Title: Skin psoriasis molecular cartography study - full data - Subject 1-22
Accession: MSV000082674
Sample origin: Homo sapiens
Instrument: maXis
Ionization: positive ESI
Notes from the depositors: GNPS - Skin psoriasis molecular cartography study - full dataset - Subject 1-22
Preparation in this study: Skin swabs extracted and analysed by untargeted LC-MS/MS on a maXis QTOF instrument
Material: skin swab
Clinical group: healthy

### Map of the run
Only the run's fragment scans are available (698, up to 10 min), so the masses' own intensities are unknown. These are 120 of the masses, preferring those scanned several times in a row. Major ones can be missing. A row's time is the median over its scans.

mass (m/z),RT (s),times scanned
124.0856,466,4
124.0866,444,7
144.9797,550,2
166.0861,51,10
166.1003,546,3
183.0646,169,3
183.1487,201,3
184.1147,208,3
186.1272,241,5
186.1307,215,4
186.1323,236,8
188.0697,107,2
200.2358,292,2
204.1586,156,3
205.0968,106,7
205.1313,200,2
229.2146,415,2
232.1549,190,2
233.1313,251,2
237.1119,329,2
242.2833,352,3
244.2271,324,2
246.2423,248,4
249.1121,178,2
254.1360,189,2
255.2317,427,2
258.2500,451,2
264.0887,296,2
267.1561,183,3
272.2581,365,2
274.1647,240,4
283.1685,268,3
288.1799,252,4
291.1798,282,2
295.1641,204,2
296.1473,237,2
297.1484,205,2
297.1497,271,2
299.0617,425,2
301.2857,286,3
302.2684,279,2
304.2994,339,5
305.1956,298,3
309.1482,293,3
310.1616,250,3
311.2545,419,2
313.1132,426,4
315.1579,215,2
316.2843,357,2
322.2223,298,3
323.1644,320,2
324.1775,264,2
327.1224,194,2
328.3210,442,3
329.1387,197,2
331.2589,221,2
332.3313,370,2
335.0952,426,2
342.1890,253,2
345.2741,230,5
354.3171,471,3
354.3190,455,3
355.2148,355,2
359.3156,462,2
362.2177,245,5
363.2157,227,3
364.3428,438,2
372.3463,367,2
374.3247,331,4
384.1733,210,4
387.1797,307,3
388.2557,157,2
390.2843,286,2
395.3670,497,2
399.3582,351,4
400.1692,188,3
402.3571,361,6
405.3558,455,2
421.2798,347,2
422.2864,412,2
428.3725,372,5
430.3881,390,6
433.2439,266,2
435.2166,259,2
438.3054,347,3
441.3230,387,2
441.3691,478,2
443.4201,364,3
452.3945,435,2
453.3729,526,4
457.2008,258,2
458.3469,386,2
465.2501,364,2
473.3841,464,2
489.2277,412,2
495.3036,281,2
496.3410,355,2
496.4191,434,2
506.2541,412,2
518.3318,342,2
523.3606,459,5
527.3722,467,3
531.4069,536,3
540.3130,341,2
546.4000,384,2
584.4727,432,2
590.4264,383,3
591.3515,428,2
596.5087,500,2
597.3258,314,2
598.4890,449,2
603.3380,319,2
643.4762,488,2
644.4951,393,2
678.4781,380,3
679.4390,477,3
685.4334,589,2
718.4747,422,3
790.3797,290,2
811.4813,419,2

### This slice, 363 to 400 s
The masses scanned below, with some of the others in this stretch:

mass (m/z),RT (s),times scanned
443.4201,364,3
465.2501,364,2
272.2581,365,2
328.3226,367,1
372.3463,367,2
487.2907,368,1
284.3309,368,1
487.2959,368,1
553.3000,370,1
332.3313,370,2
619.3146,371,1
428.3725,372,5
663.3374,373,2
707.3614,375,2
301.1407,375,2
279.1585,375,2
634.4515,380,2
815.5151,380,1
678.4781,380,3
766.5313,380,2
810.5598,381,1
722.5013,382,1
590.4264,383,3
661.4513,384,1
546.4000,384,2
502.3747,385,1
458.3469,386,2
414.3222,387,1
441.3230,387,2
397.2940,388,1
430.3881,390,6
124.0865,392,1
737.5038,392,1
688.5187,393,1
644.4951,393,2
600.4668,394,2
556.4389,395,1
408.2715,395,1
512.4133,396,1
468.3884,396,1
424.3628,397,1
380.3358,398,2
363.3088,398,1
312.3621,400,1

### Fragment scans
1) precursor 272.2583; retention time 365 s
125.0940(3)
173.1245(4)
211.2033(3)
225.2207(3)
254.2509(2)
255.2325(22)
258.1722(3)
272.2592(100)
Ion formula C16H34NO2+; adduct and structure open. Estimated probability 1.00.
Peak assignments: 225.2207 = C15H29O+; 255.2325 = C16H31O2+; 272.2592 = C16H34NO2+ precursor

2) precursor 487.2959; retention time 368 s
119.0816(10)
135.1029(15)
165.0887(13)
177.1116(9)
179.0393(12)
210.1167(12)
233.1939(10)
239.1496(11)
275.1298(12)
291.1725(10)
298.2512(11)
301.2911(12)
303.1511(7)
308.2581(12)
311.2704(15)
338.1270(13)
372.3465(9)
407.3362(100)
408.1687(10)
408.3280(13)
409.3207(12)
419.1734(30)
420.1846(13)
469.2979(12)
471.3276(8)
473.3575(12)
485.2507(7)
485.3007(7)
Ion formula probably C22H47O9S+. This scan alone may not settle the call.

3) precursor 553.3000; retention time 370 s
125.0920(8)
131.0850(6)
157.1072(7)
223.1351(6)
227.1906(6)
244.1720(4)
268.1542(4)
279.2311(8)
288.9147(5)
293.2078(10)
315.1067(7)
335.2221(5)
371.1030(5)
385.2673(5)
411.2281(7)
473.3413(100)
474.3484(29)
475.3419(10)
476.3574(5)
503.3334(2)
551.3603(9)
Ion C24H50NaO10S+, likely [M+Na]+ of C24H50O10S; structure open. This scan alone may not settle the call. Estimated probability 0.75.
Peak assignments: 131.0850 = C10H11+; 223.1351 = C10H23O3S+; 335.2221 = C17H35O4S+; 473.3413 = C24H50NaO7+
Possible structures for C24H50O10S [M+Na]+ (probability): CCCCCCCCCCCCOCCOCCOCCOCCOCCOCCOS(=O)(=O)O 0.37; something else 0.63

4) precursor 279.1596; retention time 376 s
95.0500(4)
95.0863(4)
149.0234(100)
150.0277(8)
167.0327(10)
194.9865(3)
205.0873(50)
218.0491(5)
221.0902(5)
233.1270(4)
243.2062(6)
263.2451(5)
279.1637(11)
Ion C16H23O4+, likely [M+H]+ of C16H22O4; structure open. Estimated probability 0.98.
Peak assignments: 95.0500 = C6H7O+; 149.0234 = C8H5O3+; 167.0327 = C8H7O4+; 205.0873 = C12H13O3+

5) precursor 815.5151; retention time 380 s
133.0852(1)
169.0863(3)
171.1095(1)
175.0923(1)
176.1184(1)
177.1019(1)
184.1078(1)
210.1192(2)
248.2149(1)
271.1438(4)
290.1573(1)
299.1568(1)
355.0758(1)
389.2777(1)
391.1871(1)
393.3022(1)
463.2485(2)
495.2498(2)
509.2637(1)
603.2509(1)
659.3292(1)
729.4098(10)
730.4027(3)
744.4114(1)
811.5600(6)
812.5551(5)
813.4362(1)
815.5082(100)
Ion formula probably C41H76NaO14+. This ion alone may not settle the call.

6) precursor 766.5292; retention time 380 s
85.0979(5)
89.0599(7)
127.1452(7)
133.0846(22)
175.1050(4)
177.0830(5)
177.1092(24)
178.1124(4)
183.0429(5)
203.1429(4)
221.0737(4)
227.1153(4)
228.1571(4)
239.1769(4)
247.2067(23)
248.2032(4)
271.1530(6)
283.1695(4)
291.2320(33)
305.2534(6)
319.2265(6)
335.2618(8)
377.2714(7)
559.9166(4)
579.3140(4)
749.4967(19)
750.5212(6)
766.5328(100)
Ion formula probably C39H76NO13+. Estimated probability 0.84.
Peak assignments: 89.0599 = C4H9O2+; 133.0846 = C6H13O3+; 183.0429 = C12H7O2+; 203.1429 = C14H19O+; 227.1153 = C11H17NO4+•; 247.2067 = C17H27O+; 271.1530 = C14H23O5+; 283.1695 = C19H23O2+; 291.2320 = C19H31O2+; 319.2265 = C20H31O3+; 335.2618 = C24H33N+•; 377.2714 = C26H35NO+•; 766.5328 = C39H76NO13+ precursor

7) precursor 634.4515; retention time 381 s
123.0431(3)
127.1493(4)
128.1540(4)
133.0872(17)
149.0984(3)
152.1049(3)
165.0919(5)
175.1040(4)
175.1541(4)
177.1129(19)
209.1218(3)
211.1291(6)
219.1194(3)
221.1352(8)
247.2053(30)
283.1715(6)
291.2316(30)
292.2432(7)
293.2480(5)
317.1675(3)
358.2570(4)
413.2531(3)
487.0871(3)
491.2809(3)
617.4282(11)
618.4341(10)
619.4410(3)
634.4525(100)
Ion formula C33H64NO10+; adduct and structure open. Estimated probability 1.00. Class: Phenol ethers.
Peak assignments: 123.0431 = C7H7O2+; 165.0919 = C10H13O2+; 177.1129 = C8H17O4+; 247.2053 = C17H27O+; 291.2316 = C19H31O2+; 293.2480 = C19H33O2+; 358.2570 = C19H36NO5+; 491.2809 = C24H43O10+; 617.4282 = C33H61O10+; 634.4525 = C33H64NO10+ precursor

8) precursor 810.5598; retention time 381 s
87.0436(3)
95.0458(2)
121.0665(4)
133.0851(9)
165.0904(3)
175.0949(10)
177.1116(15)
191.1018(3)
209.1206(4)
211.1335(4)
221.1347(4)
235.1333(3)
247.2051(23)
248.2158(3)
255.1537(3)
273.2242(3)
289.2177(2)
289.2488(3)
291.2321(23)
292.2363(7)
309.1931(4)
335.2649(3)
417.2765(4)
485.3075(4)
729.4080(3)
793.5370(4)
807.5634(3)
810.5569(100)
Ion formula probably C41H80NO14+. This scan alone may not settle the call. Estimated probability 0.71.
Peak assignments: 87.0436 = C4H7O2+; 133.0851 = C6H13O3+; 165.0904 = C10H13O2+; 177.1116 = C8H17O4+; 209.1206 = C15H15N+•; 211.1335 = C12H19O3+; 235.1333 = C14H19O3+; 247.2051 = C17H27O+; 289.2177 = C19H29O2+; 291.2321 = C19H31O2+; 309.1931 = C17H27NO4+•; 417.2765 = C29H37O2+; 810.5569 = C41H80NO14+ precursor
Possible structures for C41H76O14 [M+NH4]+ (probability): CCCCCCCCCc1ccc(OCCOCCOCCOCCOCCOCCOCCOCCOCCOCCOCCOCCOCCO)cc1 0.30; something else 0.70

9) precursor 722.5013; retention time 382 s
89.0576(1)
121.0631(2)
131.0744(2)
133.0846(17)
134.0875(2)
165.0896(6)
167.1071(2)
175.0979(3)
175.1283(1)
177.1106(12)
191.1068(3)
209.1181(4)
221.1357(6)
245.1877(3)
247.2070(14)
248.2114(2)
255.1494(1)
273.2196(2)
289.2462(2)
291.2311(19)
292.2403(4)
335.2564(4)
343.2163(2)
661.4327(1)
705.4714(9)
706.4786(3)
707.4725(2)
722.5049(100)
[M+NH4]+ of C37H68O12; a weak lead is CCCCCCCCCc1ccc(OCCOCCOCCOCCOCCOCCOCCOCCOCCOCCOCCO)cc1 or something close to it. Estimated probability 0.52.
Peak assignments: 133.0846 = C6H13O3+; 165.0896 = C10H13O2+; 167.1071 = C10H15O2+; 175.0979 = C11H13NO+•; 177.1106 = C8H17O4+; 191.1068 = C12H15O2+; 209.1181 = C12H17O3+; 247.2070 = C17H27O+; 273.2196 = C19H29O+; 291.2311 = C19H31O2+; 292.2403 = C19H32O2+•; 335.2564 = C21H35O3+; 722.5049 = C37H72NO12+ precursor
Possible structures for C37H68O12 [M+NH4]+ (probability): CCCCCCCCCc1ccc(OCCOCCOCCOCCOCCOCCOCCOCCOCCOCCOCCO)cc1 0.27; CCCCCCC(C)(C)c1ccc(OCCOCCOCCOCCOCCOCCOCCOCCOCCOCCOCCO)cc1 0.14; CCC(C)CCC(CC)c1ccc(OCCOCCOCCOCCOCCOCCOCCOCCOCCOCCOCCO)cc1 0.03; something else 0.56

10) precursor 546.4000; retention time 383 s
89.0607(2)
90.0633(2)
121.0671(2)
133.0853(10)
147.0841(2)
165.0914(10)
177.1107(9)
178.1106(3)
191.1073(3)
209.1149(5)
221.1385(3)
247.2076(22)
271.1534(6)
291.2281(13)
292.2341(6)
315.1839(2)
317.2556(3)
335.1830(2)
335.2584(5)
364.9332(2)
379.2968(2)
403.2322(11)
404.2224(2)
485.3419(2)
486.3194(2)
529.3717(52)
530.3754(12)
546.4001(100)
Ion C29H56NO8+, likely [M+NH4]+ of C29H52O8; structure open. Estimated probability 0.94.
Peak assignments: 165.0914 = C10H13O2+; 191.1073 = C12H15O2+; 271.1534 = C14H23O5+; 403.2322 = C20H35O8+; 529.3717 = C29H53O8+; 546.4001 = C29H56NO8+ precursor
Possible structures for C29H52O8 [M+NH4]+ (probability): CCCCCCC(C)(C)c1ccc(OCCOCCOCCOCCOCCOCCOCCO)cc1 0.31; CCCCCCCCCc1ccc(OCCOCCOCCOCCOCCOCCOCCO)cc1 0.15; CCC(C)CCC(CC)c1ccc(OCCOCCOCCOCCOCCOCCOCCO)cc1 0.05; CC(C)CCCCCCc1ccc(OCCOCCOCCOCCOCCOCCOCCO)cc1 0.04; something else 0.45

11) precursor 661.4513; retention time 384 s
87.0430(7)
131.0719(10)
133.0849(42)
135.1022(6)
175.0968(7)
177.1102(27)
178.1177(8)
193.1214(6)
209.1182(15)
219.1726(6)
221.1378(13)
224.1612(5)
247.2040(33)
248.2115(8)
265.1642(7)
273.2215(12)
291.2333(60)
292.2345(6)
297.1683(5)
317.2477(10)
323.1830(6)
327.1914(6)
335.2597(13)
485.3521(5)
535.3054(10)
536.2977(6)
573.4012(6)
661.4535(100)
Ion formula probably C35H65O11+. Estimated probability 0.63.
Peak assignments: 87.0430 = C4H7O2+; 133.0849 = C6H13O3+; 135.1022 = C6H15O3+; 175.0968 = C8H15O4+; 193.1214 = C12H17O2+; 209.1182 = C12H17O3+; 219.1726 = C15H23O+; 221.1378 = C10H21O5+; 247.2040 = C17H27O+; 248.2115 = C17H28O+•; 265.1642 = C12H25O6+; 273.2215 = C19H29O+; 291.2333 = C19H31O2+; 297.1683 = C16H25O5+; 317.2477 = C21H33O2+; 323.1830 = C18H27O5+; 335.2597 = C21H35O3+; 573.4012 = C31H57O9+; 661.4535 = C35H65O11+ precursor
Possible structures for C35H64O11 [M+H]+ (probability): CCCCCCCCCc1ccc(OCCOCCOCCOCCOCCOCCOCCOCCOCCOCCO)cc1 0.37; CCCCCCCCCc1ccccc1OCCOCCOCCOCCOCCOCCOCCOCCOCCOCCO 0.07; CCCCCCCCCc1ccc(C(O)COCCOCCOCCOCCOCCOCCOCCOCCOCCO)cc1 0.04; something else 0.52

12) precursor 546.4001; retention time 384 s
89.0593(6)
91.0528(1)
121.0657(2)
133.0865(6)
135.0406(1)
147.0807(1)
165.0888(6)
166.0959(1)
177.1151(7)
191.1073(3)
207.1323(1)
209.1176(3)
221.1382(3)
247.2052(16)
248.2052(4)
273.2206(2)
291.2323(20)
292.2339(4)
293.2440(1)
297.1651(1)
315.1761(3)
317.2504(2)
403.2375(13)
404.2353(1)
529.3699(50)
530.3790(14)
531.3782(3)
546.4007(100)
Ion C29H56NO8+, likely [M+NH4]+ of C29H52O8; structure open. Estimated probability 0.95. Class: Benzene and substituted derivatives.
Peak assignments: 121.0657 = C8H9O+; 191.1073 = C12H15O2+; 209.1176 = C12H17O3+; 247.2052 = C17H27O+; 291.2323 = C19H31O2+; 529.3699 = C29H53O8+; 546.4007 = C29H56NO8+ precursor
Possible structures for C29H52O8 [M+NH4]+ (probability): CCCCCCC(C)(C)c1ccc(OCCOCCOCCOCCOCCOCCOCCO)cc1 0.31; CCCCCCCCCc1ccc(OCCOCCOCCOCCOCCOCCOCCO)cc1 0.15; CCC(C)CCC(CC)c1ccc(OCCOCCOCCOCCOCCOCCOCCO)cc1 0.05; CC(C)CCCCCCc1ccc(OCCOCCOCCOCCOCCOCCOCCO)cc1 0.04; something else 0.45

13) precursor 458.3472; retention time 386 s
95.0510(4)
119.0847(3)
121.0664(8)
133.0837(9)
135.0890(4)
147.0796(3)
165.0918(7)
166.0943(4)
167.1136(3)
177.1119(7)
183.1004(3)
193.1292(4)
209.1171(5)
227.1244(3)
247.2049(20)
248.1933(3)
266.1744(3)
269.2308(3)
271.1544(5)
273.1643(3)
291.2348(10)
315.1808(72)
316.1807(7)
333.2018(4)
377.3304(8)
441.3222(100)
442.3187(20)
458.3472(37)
Ion C25H48NO6+, likely [M+NH4]+ of C25H44O6; structure open. Estimated probability 0.95.
Peak assignments: 165.0918 = C10H13O2+; 209.1171 = C12H17O3+; 247.2049 = C17H27O+; 271.1544 = C14H23O5+; 315.1808 = C16H27O6+; 441.3222 = C25H45O6+; 442.3187 = C24H44NO6+; 458.3472 = C25H48NO6+ precursor
Possible structures for C25H44O6 [M+NH4]+ (probability): CCCCCCC(C)(C)c1ccc(OCCOCCOCCOCCOCCO)cc1 0.50; CCCCCCCCCc1ccc(OCCOCCOCCOCCOCCO)cc1 0.06; CCC(C)CCC(CC)c1ccc(OCCOCCOCCOCCOCCO)cc1 0.04; CCCCCC(C)(CC)c1ccc(OCCOCCOCCOCCOCCO)cc1 0.04; something else 0.36

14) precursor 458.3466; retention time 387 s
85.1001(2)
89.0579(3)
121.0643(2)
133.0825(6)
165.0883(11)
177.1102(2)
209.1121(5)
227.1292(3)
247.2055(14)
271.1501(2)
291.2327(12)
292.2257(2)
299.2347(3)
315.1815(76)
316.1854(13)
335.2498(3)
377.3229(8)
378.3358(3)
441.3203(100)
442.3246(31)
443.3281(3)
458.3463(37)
Ion C25H48NO6+, likely [M+NH4]+ of C25H44O6; structure open. Estimated probability 0.95.
Peak assignments: 247.2055 = C17H27O+; 315.1815 = C16H27O6+; 377.3229 = C21H45O5+; 441.3203 = C25H45O6+; 458.3463 = C25H48NO6+ precursor
Possible structures for C25H44O6 [M+NH4]+ (probability): CCCCCCC(C)(C)c1ccc(OCCOCCOCCOCCOCCO)cc1 0.50; CCCCCCCCCc1ccc(OCCOCCOCCOCCOCCO)cc1 0.06; CCC(C)CCC(CC)c1ccc(OCCOCCOCCOCCOCCO)cc1 0.04; CCCCCC(C)(CC)c1ccc(OCCOCCOCCOCCOCCO)cc1 0.04; something else 0.36

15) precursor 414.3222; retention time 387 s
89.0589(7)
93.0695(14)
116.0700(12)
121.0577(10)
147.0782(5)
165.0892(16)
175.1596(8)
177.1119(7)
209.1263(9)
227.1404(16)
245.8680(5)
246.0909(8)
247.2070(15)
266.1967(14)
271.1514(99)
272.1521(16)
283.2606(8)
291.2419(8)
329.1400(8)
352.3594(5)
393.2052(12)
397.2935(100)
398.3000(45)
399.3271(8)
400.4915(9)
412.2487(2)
Ion formula C23H44NO5+; adduct and structure open. This scan alone may not settle the call.

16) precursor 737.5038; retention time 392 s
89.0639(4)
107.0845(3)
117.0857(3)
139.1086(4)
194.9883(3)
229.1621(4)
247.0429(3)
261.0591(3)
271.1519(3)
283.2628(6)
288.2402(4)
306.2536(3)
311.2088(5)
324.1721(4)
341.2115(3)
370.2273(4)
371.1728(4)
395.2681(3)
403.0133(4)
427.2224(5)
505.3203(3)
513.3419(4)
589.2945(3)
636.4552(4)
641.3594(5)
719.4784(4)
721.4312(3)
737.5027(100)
Ion formula probably C36H74NaO13+. This ion alone may not settle the call.

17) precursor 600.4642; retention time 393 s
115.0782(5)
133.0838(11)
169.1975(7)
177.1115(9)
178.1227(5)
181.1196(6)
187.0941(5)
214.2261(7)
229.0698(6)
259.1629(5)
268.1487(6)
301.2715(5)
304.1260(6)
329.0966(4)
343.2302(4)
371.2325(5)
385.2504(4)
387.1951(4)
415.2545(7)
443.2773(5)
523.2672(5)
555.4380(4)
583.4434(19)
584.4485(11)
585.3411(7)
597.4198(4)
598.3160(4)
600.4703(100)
Ion formula C30H66NO10+; adduct and structure open. This scan alone may not settle the call.

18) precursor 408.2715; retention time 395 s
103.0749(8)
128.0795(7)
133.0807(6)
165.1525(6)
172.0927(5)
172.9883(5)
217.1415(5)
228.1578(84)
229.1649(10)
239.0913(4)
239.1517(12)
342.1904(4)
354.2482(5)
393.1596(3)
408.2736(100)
Ion C21H39NNaO5+, likely [M+Na]+ of C21H39NO5; structure open. This ion alone may not settle the call. Estimated probability 0.92.
Peak assignments: 103.0749 = C5H11O2+; 239.1517 = C13H21NO3+•; 408.2736 = C21H39NNaO5+ precursor

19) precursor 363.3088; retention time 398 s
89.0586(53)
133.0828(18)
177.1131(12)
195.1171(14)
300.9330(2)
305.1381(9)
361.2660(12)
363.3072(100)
Ion C20H43O5+, likely [M+H]+ of C20H42O5; structure open. Estimated probability 0.95.

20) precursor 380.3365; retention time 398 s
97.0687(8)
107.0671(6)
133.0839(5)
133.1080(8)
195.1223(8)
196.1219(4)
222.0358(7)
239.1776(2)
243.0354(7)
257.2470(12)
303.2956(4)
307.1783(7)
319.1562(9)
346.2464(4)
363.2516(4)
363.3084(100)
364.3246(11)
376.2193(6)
Comes out with scan 19, and the two masses fit one molecule, C20H42O5, as [M+H]+ there and [M+NH4]+ here. [M+NH4]+ of C20H42O5; probably 3,6,9,12-Tetraoxatetracosan-1-ol, CCCCCCCCCCCCOCCOCCOCCOCCO or a near isomer. Estimated probability 0.81.
Peak assignments: 195.1223 = C8H19O5+; 363.3084 = C20H43O5+

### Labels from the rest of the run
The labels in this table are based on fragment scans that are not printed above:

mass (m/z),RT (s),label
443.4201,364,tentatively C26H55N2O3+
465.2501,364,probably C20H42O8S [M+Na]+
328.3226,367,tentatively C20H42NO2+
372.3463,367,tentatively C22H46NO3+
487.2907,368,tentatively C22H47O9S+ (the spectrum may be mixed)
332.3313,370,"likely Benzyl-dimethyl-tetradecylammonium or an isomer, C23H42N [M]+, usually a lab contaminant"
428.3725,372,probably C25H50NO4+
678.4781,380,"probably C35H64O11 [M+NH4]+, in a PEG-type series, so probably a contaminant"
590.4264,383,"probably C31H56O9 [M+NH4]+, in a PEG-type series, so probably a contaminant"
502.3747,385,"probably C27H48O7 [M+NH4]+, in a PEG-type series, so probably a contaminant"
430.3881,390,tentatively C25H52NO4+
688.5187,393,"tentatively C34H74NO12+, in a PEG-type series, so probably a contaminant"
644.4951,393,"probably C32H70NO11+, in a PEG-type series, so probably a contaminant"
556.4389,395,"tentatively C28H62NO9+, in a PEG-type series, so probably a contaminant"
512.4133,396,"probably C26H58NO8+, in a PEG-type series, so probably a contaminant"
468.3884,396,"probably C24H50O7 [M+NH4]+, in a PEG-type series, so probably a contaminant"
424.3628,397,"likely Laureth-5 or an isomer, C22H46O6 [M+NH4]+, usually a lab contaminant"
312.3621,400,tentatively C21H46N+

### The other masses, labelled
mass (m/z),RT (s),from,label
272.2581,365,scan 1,C16H34NO2+
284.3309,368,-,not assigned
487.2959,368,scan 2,tentatively C22H47O9S+
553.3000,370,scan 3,probably C24H50O10S [M+Na]+
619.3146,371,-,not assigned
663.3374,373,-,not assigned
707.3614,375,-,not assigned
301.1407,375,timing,probably [M+Na]+ of the molecule that gives 279.1585 (C16H22O4)
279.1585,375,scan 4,probably C16H22O4 [M+H]+
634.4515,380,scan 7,"C33H64NO10+, in a PEG-type series, so probably a contaminant"
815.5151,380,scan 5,tentatively C41H76NaO14+
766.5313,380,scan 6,"tentatively C39H76NO13+, in a PEG-type series, so probably a contaminant"
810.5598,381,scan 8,"tentatively C41H80NO14+, in a PEG-type series, so probably a contaminant"
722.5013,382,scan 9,"tentatively CCCCCCCCCc1ccc(OCCOCCOCCOCCOCCOCCOCCOCCOCCOCCOCCO)cc1 or an isomer, C37H68O12 [M+NH4]+, usually a lab contaminant"
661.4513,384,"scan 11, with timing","probably [M+H]+ of the molecule that gives 678.4781 (C35H64O11), in a PEG-type series, so probably a contaminant"
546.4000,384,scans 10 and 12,"probably C29H52O8 [M+NH4]+, in a PEG-type series, so probably a contaminant"
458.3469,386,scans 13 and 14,"probably C25H44O6 [M+NH4]+, in a PEG-type series, so probably a contaminant"
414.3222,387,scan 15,"probably C23H44NO5+, in a PEG-type series, so probably a contaminant"
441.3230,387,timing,"probably [M+H]+ of the molecule that gives 458.3469 (C25H44O6), in a PEG-type series, so probably a contaminant"
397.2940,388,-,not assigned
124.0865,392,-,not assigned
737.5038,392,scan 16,tentatively C36H74NaO13+
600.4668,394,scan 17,"probably C30H66NO10+, in a PEG-type series, so probably a contaminant"
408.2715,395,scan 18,probably C21H39NO5 [M+Na]+
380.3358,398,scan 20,"likely 3,6,9,12-Tetraoxatetracosan-1-ol or an isomer, C20H42O5 [M+NH4]+, usually a lab contaminant"
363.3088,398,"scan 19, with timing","probably [M+H]+ of the molecule that gives 380.3358 (likely 3,6,9,12-Tetraoxatetracosan-1-ol or an isomer), usually a lab contaminant"

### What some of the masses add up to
- At 375 s, 2 masses probably come from one molecule, C16H22O4: 279.1585 [M+H]+ and 301.1407 [M+Na]+.
- At 380 s, 2 masses probably come from one molecule, C35H64O11, in a PEG-type series, so probably a contaminant: 678.4781 [M+NH4]+ and 661.4513 [M+H]+.
- At 386 s, 2 masses probably come from one molecule, C25H44O6, in a PEG-type series, so probably a contaminant: 458.3469 [M+NH4]+ and 441.3230 [M+H]+.
- At 398 s, 2 masses probably come from one molecule, likely 3,6,9,12-Tetraoxatetracosan-1-ol or an isomer (C20H42O5), usually a lab contaminant: 380.3358 [M+NH4]+ and 363.3088 [M+H]+.